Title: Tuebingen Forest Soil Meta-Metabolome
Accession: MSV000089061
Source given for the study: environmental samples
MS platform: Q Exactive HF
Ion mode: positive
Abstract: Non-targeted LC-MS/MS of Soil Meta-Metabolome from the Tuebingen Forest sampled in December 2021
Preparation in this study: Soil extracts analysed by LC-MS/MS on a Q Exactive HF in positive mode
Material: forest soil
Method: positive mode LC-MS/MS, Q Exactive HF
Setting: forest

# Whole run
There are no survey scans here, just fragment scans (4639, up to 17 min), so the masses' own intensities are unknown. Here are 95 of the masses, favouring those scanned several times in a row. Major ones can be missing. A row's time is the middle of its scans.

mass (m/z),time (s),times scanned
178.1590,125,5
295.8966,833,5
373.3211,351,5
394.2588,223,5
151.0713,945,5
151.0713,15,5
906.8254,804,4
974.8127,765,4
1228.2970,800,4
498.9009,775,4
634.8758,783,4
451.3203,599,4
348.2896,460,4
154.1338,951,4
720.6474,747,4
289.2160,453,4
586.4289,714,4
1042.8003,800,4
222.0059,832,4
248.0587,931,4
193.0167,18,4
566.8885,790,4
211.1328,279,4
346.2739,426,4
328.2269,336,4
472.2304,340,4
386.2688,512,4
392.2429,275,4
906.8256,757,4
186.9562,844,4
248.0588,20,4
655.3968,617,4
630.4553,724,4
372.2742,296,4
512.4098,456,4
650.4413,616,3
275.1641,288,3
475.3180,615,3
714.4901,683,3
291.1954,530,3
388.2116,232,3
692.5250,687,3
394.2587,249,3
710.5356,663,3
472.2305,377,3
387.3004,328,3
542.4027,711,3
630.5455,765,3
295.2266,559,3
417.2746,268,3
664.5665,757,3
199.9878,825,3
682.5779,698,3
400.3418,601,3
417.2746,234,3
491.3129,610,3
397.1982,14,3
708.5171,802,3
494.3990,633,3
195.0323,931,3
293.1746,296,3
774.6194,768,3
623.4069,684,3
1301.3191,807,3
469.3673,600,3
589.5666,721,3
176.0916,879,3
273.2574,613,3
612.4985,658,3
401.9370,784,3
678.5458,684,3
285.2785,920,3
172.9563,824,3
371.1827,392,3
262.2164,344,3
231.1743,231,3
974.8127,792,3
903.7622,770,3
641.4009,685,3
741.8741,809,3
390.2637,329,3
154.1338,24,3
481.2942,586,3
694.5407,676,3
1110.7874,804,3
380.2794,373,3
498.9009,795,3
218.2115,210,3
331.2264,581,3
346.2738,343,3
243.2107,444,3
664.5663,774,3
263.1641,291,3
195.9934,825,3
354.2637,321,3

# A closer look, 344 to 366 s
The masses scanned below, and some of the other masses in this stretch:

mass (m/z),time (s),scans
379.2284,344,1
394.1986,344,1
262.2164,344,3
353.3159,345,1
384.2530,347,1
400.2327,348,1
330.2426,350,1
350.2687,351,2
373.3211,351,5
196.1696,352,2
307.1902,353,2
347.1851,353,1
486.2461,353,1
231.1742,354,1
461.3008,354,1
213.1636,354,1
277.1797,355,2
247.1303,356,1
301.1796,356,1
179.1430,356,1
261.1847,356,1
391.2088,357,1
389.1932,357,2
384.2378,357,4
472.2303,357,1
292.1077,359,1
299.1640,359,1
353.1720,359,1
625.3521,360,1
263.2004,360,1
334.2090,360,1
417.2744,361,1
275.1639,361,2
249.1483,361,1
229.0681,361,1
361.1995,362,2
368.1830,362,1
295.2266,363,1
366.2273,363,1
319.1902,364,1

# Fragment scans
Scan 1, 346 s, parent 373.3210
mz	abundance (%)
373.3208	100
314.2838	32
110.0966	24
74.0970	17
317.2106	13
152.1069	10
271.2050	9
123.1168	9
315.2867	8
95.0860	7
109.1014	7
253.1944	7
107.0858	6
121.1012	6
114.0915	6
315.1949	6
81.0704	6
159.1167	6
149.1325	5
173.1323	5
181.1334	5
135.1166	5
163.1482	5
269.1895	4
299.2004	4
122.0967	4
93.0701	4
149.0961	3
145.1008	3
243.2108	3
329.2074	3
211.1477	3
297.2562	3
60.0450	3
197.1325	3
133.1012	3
C24H41N2O+; most likely C24H40N2O as [M+H]+. No structure assigned.
Annotated peaks:
  373.3208: C24H41N2O+ (precursor)
  314.2838: C22H36N+ (loss of C2H5NO)
  243.2108: C18H27+
  197.1325: C15H17+
  181.1334: C10H17N2O+
  163.1482: C12H19+
  152.1069: C9H14NO+
  149.1325: C11H17+
  149.0961: C10H13O+
  122.0967: C8H12N+
  114.0915: C6H12NO+
  110.0966: C7H12N+
  109.1014: C8H13+
  107.0858: C8H11+
  95.0860: C7H11+
  93.0701: C7H9+
  81.0704: C6H9+
  74.0970: C4H12N+
  60.0450: C2H6NO+

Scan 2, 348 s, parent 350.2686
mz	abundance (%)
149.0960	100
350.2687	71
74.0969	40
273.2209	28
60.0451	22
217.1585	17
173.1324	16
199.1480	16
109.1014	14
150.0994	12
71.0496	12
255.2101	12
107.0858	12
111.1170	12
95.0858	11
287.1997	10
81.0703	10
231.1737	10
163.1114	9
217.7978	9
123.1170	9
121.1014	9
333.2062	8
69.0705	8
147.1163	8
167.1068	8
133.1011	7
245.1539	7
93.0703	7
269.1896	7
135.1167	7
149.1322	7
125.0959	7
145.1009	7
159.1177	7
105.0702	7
The ion is C21H36NO3+.
Annotated peaks:
  350.2687: C21H36NO3+ (precursor)
  273.2209: C19H29O+ (loss of C2H7NO2)
  269.1896: C19H25O+
  217.1585: C15H21O+
  167.1068: C10H15O2+
  163.1114: C11H15O+
  149.1322: C11H17+
  149.0960: C10H13O+
  125.0959: C8H13O+
  111.1170: C8H15+
  109.1014: C8H13+
  107.0858: C8H11+
  105.0702: C8H9+
  95.0858: C7H11+
  93.0703: C7H9+
  81.0703: C6H9+
  71.0496: C4H7O+
  69.0705: C5H9+

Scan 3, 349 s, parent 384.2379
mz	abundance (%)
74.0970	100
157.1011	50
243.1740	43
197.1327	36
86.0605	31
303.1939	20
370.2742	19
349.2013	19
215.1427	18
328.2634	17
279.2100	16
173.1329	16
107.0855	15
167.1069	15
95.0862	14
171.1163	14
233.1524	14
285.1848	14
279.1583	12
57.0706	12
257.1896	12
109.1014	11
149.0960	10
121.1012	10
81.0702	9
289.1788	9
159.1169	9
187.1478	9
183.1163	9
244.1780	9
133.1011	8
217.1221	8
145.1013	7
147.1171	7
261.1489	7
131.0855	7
Best ion formula, uncertain: C20H34NO6+.
Annotated peaks:
  349.2013: C20H29O5+ (loss of H2O + NH3)
  285.1848: C19H25O2+
  257.1896: C18H25O+
  243.1740: C17H23O+
  197.1327: C15H17+
  187.1478: C14H19+
  183.1163: C14H15+
  171.1163: C13H15+
  167.1069: C10H15O2+
  157.1011: C12H13+
  149.0960: C10H13O+
  109.1014: C8H13+
  107.0855: C8H11+
  95.0862: C7H11+
  81.0702: C6H9+
  57.0706: C4H9+

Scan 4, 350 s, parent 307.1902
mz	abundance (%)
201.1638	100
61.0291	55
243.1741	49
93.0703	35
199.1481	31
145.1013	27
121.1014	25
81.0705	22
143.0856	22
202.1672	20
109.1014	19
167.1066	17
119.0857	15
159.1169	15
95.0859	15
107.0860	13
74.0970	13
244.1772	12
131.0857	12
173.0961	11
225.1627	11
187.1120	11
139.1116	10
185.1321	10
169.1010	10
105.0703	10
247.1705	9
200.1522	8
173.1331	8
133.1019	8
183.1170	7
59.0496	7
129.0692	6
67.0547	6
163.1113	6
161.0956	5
The ion is C18H27O4+.
Annotated peaks:
  247.1705: C16H23O2+ (loss of C2H4O2)
  243.1741: C17H23O+ (loss of CH2O2 + H2O)
  201.1638: C15H21+
  199.1481: C15H19+
  187.1120: C13H15O+
  185.1321: C14H17+
  173.0961: C12H13O+
  167.1066: C10H15O2+
  163.1113: C11H15O+
  161.0956: C11H13O+
  143.0856: C11H11+
  139.1116: C9H15O+
  129.0692: C10H9+
  119.0857: C9H11+
  109.1014: C8H13+
  107.0860: C8H11+
  105.0703: C8H9+
  95.0859: C7H11+
  93.0703: C7H9+
  81.0705: C6H9+
  67.0547: C5H7+
  61.0291: C2H5O2+
  59.0496: C3H7O+

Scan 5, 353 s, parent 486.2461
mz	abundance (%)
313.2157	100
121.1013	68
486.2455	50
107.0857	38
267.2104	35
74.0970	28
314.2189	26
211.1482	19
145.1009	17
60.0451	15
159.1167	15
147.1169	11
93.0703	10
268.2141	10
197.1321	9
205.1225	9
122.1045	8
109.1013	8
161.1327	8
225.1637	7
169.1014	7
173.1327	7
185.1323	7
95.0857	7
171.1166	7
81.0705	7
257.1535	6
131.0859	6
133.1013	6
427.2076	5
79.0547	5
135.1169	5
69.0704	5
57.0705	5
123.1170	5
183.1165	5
Precursor ion composition C21H34F2N7O2S+; no structure assigned.
Annotated peaks:
  486.2455: C21H34F2N7O2S+ (precursor)
  161.1327: C12H17+
  109.1013: C8H13+
  107.0857: C8H11+
  95.0857: C7H11+
  81.0705: C6H9+
  74.0970: C4H12N+
  69.0704: C5H9+
  60.0451: C2H6NO+
  57.0705: C4H9+

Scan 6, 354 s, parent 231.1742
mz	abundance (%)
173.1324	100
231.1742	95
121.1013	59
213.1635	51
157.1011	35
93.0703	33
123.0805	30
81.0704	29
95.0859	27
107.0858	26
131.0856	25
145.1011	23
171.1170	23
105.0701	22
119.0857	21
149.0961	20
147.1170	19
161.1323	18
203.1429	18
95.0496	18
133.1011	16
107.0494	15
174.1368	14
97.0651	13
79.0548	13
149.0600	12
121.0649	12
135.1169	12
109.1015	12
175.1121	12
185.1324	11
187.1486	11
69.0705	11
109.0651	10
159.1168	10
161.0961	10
The ion is C16H23O+.
Annotated peaks:
  231.1742: C16H23O+ (precursor)
  213.1635: C16H21+ (loss of H2O)
  203.1429: C14H19O+ (loss of C2H4)
  187.1486: C14H19+ (loss of C2H4O)
  185.1324: C14H17+ (loss of C2H6O)
  175.1121: C12H15O+ (loss of C4H8)
  171.1170: C13H15+ (loss of C3H8O)
  161.1323: C12H17+ (loss of C4H6O)
  161.0961: C11H13O+ (loss of C5H10)
  157.1011: C12H13+ (loss of C4H10O)
  149.0961: C10H13O+ (loss of C6H10)
  123.0805: C8H11O+
  121.0649: C8H9O+
  119.0857: C9H11+
  109.1015: C8H13+
  109.0651: C7H9O+
  107.0858: C8H11+
  107.0494: C7H7O+
  105.0701: C8H9+
  97.0651: C6H9O+
  95.0859: C7H11+
  95.0496: C6H7O+
  93.0703: C7H9+
  81.0704: C6H9+
  79.0548: C6H7+
  69.0705: C5H9+

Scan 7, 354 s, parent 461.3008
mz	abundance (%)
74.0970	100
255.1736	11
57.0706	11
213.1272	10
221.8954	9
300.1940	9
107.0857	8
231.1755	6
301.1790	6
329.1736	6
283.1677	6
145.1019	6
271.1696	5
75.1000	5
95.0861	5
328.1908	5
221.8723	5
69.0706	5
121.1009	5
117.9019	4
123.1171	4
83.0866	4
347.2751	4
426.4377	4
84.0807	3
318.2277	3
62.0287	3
Best ion formula, uncertain: C26H41N2O5+.
Annotated peaks:
  328.1908: C20H26NO3+
  271.1696: C18H23O2+
  231.1755: C16H23O+
  213.1272: C15H17O+
  107.0857: C8H11+
  95.0861: C7H11+
  74.0970: C4H12N+
  69.0706: C5H9+
  57.0706: C4H9+

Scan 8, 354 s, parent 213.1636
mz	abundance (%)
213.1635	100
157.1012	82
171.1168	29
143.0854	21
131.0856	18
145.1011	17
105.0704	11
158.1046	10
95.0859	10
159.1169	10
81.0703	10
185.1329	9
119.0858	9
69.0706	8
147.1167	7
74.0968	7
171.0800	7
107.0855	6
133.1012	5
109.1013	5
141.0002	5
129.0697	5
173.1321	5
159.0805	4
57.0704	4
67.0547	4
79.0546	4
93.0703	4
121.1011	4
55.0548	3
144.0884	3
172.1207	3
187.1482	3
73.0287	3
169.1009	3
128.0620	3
The ion is C16H21+.
Annotated peaks:
  213.1635: C16H21+ (precursor)
  187.1482: C14H19+ (loss of C2H2)
  185.1329: C14H17+ (loss of C2H4)
  171.1168: C13H15+ (loss of C3H6)
  157.1012: C12H13+ (loss of C4H8)
  143.0854: C11H11+ (loss of C5H10)
  129.0697: C10H9+ (loss of C6H12)
  119.0858: C9H11+ (loss of C7H10)
  109.1013: C8H13+
  107.0855: C8H11+
  105.0704: C8H9+
  95.0859: C7H11+
  93.0703: C7H9+
  81.0703: C6H9+
  79.0546: C6H7+
  69.0706: C5H9+
  67.0547: C5H7+
  57.0704: C4H9+
  55.0548: C4H7+

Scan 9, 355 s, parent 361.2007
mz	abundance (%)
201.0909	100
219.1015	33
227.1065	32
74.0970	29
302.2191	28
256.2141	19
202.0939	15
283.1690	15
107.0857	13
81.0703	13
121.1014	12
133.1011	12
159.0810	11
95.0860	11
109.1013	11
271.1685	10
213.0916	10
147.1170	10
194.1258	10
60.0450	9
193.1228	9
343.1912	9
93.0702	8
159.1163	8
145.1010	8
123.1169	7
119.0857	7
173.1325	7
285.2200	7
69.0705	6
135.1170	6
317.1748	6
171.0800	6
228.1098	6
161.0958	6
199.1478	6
C21H29O5+; most likely C21H28O5 as [M+H]+. No structure assigned. Likely class: Prenol lipids.
Structure candidates for C21H28O5 [M+H]+, most likely first:
  0.10 COC(=O)C1(C)CCCC2(C)c3ccc(C(C)(C)OO)cc3C(=O)CC12
  0.07 COC(=O)C1(C)CCCC2(C)c3cc(OC)cc(CCO)c3C(=O)CC12
  0.83 none of these
Annotated peaks:
  343.1912: C21H27O4+ (loss of H2O)
  317.1748: C19H25O4+ (loss of C2H4O)
  283.1690: C19H23O2+ (loss of C2H6O3)
  227.1065: C15H15O2+
  219.1015: C13H15O3+
  213.0916: C14H13O2+
  201.0909: C13H13O2+
  199.1478: C15H19+
  193.1228: C12H17O2+
  171.0800: C12H11O+
  161.0958: C11H13O+
  159.0810: C11H11O+
  119.0857: C9H11+
  109.1013: C8H13+
  107.0857: C8H11+
  95.0860: C7H11+
  93.0702: C7H9+
  81.0703: C6H9+
  69.0705: C5H9+

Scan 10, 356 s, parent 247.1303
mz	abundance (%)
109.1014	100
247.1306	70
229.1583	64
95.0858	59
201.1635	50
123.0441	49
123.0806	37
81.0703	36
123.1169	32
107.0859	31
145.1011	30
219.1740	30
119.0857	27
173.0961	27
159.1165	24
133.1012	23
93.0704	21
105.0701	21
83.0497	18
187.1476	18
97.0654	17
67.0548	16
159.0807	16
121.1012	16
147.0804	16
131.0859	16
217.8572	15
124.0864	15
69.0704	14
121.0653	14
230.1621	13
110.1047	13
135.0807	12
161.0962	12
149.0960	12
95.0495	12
The ion is C13H20NaO3+. Another ion of the same compound would help confirm this.
Annotated peaks:
  247.1306: C13H20NaO3+ (precursor)
  173.0961: C12H13O+
  161.0962: C11H13O+
  159.0807: C11H11O+
  149.0960: C10H13O+ (loss of C3H7NaO2)
  147.0804: C10H11O+
  135.0807: C9H11O+
  123.0806: C8H11O+
  123.0441: C7H7O2+
  121.0653: C8H9O+
  119.0857: C9H11+
  109.1014: C8H13+
  107.0859: C8H11+
  105.0701: C8H9+
  97.0654: C6H9O+
  95.0858: C7H11+
  95.0495: C6H7O+
  93.0704: C7H9+
  83.0497: C5H7O+
  81.0703: C6H9+
  69.0704: C5H9+
  67.0548: C5H7+

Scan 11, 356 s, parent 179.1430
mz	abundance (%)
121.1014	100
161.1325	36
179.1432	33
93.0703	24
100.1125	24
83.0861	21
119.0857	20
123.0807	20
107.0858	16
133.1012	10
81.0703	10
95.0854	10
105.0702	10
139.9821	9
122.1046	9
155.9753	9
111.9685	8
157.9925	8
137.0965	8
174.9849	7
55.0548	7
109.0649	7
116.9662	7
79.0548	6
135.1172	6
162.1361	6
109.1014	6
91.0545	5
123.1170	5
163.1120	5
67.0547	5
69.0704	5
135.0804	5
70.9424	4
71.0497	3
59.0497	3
C12H19O+; most likely C12H18O as [M+H]+. No structure assigned.
Annotated peaks:
  179.1432: C12H19O+ (precursor)
  163.1120: C11H15O+ (loss of CH4)
  161.1325: C12H17+ (loss of H2O)
  137.0965: C9H13O+ (loss of C3H6)
  135.0804: C9H11O+ (loss of C3H8)
  123.0807: C8H11O+ (loss of C4H8)
  119.0857: C9H11+ (loss of C3H8O)
  109.1014: C8H13+ (loss of C4H6O)
  109.0649: C7H9O+ (loss of C5H10)
  107.0858: C8H11+ (loss of C4H8O)
  105.0702: C8H9+ (loss of C4H10O)
  95.0854: C7H11+ (loss of C5H8O)
  93.0703: C7H9+ (loss of C5H10O)
  91.0545: C7H7+ (loss of C5H12O)
  83.0861: C6H11+ (loss of C6H8O)
  81.0703: C6H9+ (loss of C6H10O)
  79.0548: C6H7+
  69.0704: C5H9+
  67.0547: C5H7+
  55.0548: C4H7+

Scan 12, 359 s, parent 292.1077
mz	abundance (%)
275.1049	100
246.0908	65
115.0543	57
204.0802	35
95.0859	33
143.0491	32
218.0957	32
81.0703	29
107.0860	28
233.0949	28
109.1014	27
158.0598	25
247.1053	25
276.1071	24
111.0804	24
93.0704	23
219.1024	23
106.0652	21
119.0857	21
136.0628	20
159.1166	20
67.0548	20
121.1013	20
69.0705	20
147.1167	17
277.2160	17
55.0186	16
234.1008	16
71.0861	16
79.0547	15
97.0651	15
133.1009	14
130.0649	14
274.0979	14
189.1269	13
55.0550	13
Mass differences fit H2O to 274.0979. By mass alone: 158.0598 C10H8NO+, 143.0491 C10H7O+, 130.0649 C9H8N+, 119.0857 C9H11+, 115.0543 C9H7+, 111.0804 C7H11O+, 109.1014 C8H13+, 107.0860 C8H11+, 106.0652 C7H8N+, 97.0651 C6H9O+, 95.0859 C7H11+, 93.0704 C7H9+, 81.0703 C6H9+, 79.0547 C6H7+, 71.0861 C5H11+, 67.0548 C5H7+.

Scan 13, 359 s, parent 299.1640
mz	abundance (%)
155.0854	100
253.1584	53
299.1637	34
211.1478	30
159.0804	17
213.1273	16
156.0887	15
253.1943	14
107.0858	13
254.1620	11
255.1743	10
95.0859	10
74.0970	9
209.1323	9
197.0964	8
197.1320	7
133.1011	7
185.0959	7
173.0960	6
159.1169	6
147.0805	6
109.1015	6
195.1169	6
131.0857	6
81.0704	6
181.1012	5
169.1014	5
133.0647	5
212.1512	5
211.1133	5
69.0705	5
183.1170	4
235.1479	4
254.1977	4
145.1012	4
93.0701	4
The ion is C19H23O3+.
Structure candidates for C19H22O3 [M+H]+, most likely first:
  0.07 CC(=O)c1ccc2c(c1)C1C(=O)OCC3(C)CCCC2(C)C13
  0.04 CC(C)c1ccc2c(c1)C(=O)CC1C3(C)CCCC21OC3=O
  0.89 none of these
Annotated peaks:
  299.1637: C19H23O3+ (precursor)
  255.1743: C18H23O+ (loss of CO2)
  253.1584: C18H21O+ (loss of CH2O2)
  235.1479: C18H19+ (loss of CH2O2 + H2O)
  213.1273: C15H17O+ (loss of C4H6O2)
  211.1478: C16H19+ (loss of C3H4O3)
  209.1323: C16H17+ (loss of C3H6O3)
  197.1320: C15H17+
  197.0964: C14H13O+
  195.1169: C15H15+
  185.0959: C13H13O+
  183.1170: C14H15+
  181.1012: C14H13+
  173.0960: C12H13O+
  169.1014: C13H13+
  159.0804: C11H11O+
  155.0854: C12H11+
  147.0805: C10H11O+
  133.0647: C9H9O+
  109.1015: C8H13+
  107.0858: C8H11+
  95.0859: C7H11+
  93.0701: C7H9+
  81.0704: C6H9+
  69.0705: C5H9+

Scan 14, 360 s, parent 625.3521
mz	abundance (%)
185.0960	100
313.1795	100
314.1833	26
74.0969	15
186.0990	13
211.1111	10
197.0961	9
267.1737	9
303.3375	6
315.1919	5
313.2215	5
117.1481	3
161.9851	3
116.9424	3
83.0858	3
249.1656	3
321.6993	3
The ion is C40H49O6+.
Annotated peaks:
  313.1795: C20H25O3+
  197.0961: C14H13O+
  185.0960: C13H13O+

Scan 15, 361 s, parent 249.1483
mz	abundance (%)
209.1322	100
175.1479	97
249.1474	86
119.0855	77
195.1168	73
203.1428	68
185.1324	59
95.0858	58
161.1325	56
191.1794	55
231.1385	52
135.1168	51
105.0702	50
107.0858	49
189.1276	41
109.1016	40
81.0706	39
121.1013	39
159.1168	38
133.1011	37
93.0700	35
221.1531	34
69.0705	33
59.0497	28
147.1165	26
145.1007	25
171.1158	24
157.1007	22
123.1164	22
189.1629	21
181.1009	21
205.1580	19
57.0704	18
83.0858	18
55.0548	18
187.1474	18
C15H21O3+; most likely C15H20O3 as [M+H]+. No structure assigned.
Annotated peaks:
  249.1474: C15H21O3+ (precursor)
  231.1385: C15H19O2+ (loss of H2O)
  221.1531: C14H21O2+ (loss of CO)
  205.1580: C14H21O+ (loss of CO2)
  203.1428: C14H19O+ (loss of CH2O2)
  195.1168: C15H15+ (loss of 3 H2O)
  189.1276: C13H17O+ (loss of C2H4O2)
  187.1474: C14H19+ (loss of CH2O3)
  185.1324: C14H17+ (loss of CH2O2 + H2O)
  181.1009: C14H13+
  175.1479: C13H19+ (loss of C2H2O3)
  161.1325: C12H17+ (loss of C3H4O3)
  157.1007: C12H13+ (loss of C3H8O3)
  119.0855: C9H11+
  109.1016: C8H13+
  107.0858: C8H11+
  105.0702: C8H9+
  95.0858: C7H11+
  93.0700: C7H9+
  83.0858: C6H11+
  81.0706: C6H9+
  69.0705: C5H9+
  59.0497: C3H7O+
  57.0704: C4H9+
  55.0548: C4H7+

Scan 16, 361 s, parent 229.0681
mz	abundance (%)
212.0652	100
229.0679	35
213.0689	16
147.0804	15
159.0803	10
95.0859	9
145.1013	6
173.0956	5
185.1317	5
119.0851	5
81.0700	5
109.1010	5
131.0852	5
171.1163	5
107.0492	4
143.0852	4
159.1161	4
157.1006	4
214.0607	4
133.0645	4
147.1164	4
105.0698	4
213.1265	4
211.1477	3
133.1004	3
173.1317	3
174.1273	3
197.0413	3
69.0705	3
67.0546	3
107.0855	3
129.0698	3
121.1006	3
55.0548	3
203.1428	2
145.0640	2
Best ion formula, uncertain: C14H13OS+. The call may need more than this one scan.
Structure candidates for C14H12OS [M+H]+, most likely first:
  0.11 2,8-dimethyldibenzothiophene 5-oxide, Cc1ccc2c(c1)-c1cc(C)ccc1S2=O
  0.03 2-methyl-9H-thioxanthene 10-oxide, Cc1ccc2c(c1)Cc1ccccc1S2=O
  0.86 none of these
Annotated peaks:
  229.0679: C14H13OS+ (precursor)
  212.0652: C14H12S+•
  159.0803: C11H11O+ (loss of C3H2S)
  147.0804: C10H11O+ (loss of C4H2S)
  107.0492: C7H7O+
  81.0700: C6H9+

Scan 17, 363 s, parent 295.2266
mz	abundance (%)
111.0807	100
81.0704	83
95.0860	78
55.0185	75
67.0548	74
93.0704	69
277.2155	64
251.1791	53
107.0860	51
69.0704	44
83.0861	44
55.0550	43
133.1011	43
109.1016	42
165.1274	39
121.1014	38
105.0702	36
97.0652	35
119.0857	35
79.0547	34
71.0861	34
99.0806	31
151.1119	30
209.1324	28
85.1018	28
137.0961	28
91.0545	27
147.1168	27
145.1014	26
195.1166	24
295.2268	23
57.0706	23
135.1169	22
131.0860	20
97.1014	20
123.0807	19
The ion is C18H31O3+.
Annotated peaks:
  295.2268: C18H31O3+ (precursor)
  165.1274: C11H17O+
  151.1119: C10H15O+
  137.0961: C9H13O+
  123.0807: C8H11O+
  119.0857: C9H11+
  111.0807: C7H11O+
  109.1016: C8H13+
  107.0860: C8H11+
  105.0702: C8H9+
  99.0806: C6H11O+
  97.1014: C7H13+
  97.0652: C6H9O+
  95.0860: C7H11+
  93.0704: C7H9+
  91.0545: C7H7+
  85.1018: C6H13+
  83.0861: C6H11+
  81.0704: C6H9+
  79.0547: C6H7+
  71.0861: C5H11+
  69.0704: C5H9+
  67.0548: C5H7+
  57.0706: C4H9+
  55.0550: C4H7+
  55.0185: C3H3O+

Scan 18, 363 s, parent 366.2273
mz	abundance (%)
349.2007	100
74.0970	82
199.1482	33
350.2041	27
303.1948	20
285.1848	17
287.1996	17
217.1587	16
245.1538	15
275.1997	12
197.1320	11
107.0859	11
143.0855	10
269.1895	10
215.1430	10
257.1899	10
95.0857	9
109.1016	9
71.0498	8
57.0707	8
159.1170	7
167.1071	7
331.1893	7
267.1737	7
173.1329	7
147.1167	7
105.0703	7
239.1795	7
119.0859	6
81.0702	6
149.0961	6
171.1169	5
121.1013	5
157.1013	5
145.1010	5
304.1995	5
The ion is C20H32NO5+.
Annotated peaks:
  349.2007: C20H29O5+ (loss of NH3)
  285.1848: C19H25O2+
  269.1895: C19H25O+
  257.1899: C18H25O+
  245.1538: C16H21O2+
  239.1795: C18H23+
  217.1587: C15H21O+
  215.1430: C15H19O+
  199.1482: C15H19+
  197.1320: C15H17+
  171.1169: C13H15+
  167.1071: C10H15O2+
  157.1013: C12H13+
  149.0961: C10H13O+
  143.0855: C11H11+
  119.0859: C9H11+
  109.1016: C8H13+
  107.0859: C8H11+
  105.0703: C8H9+
  95.0857: C7H11+
  81.0702: C6H9+
  71.0498: C4H7O+
  57.0707: C4H9+

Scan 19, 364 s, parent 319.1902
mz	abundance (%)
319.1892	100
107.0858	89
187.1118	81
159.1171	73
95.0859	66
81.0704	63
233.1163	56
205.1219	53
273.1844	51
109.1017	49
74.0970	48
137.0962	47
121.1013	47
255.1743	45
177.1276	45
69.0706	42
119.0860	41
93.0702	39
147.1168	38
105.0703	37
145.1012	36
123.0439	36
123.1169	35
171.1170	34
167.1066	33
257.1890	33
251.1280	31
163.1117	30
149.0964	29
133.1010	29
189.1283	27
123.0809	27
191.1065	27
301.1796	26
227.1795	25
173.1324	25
The ion is C19H27O4+.
Annotated peaks:
  319.1892: C19H27O4+ (precursor)
  301.1796: C19H25O3+ (loss of H2O)
  273.1844: C18H25O2+ (loss of CH2O2)
  255.1743: C18H23O+ (loss of CH2O2 + H2O)
  251.1280: C14H19O4+ (loss of C5H8)
  227.1795: C17H23+ (loss of C2H4O4)
  205.1219: C13H17O2+
  191.1065: C12H15O2+
  189.1283: C13H17O+
  187.1118: C13H15O+
  177.1276: C12H17O+
  171.1170: C13H15+
  167.1066: C10H15O2+
  163.1117: C11H15O+
  149.0964: C10H13O+
  137.0962: C9H13O+
  123.0809: C8H11O+
  123.0439: C7H7O2+
  119.0860: C9H11+
  109.1017: C8H13+
  107.0858: C8H11+
  105.0703: C8H9+
  95.0859: C7H11+
  93.0702: C7H9+
  81.0704: C6H9+
  69.0706: C5H9+

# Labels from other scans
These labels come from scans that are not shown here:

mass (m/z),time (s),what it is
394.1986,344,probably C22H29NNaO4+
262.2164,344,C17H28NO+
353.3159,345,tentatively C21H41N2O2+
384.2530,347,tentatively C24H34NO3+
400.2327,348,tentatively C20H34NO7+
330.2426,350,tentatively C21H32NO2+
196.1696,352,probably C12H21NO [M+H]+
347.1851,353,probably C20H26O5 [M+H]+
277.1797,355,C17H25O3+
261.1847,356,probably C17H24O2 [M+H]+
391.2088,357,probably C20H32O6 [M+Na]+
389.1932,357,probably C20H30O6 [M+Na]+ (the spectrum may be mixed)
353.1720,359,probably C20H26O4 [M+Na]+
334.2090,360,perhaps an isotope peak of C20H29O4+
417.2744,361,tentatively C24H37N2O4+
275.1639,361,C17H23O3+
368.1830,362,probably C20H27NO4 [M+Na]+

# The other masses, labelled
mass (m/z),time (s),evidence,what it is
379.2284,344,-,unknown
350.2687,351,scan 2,C21H36NO3+
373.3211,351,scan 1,probably C24H40N2O [M+H]+
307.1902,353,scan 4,C18H27O4+
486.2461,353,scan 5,C21H34F2N7O2S+
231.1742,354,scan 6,C16H23O+
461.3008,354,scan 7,tentatively C26H41N2O5+
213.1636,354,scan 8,C16H21+
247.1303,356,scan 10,probably C13H20NaO3+
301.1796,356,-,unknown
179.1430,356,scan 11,probably C12H18O [M+H]+
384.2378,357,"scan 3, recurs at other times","tentatively C20H34NO6+ (perhaps background, or a peak's tail)"
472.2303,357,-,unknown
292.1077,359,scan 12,unknown
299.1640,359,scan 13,C19H23O3+
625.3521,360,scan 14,C40H49O6+
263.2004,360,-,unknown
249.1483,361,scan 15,probably C15H20O3 [M+H]+
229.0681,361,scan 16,tentatively C14H13OS+
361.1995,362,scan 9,probably C21H28O5 [M+H]+
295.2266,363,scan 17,C18H31O3+
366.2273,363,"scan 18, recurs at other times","C20H32NO5+ (perhaps background, or a peak's tail)"
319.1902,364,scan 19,C19H27O4+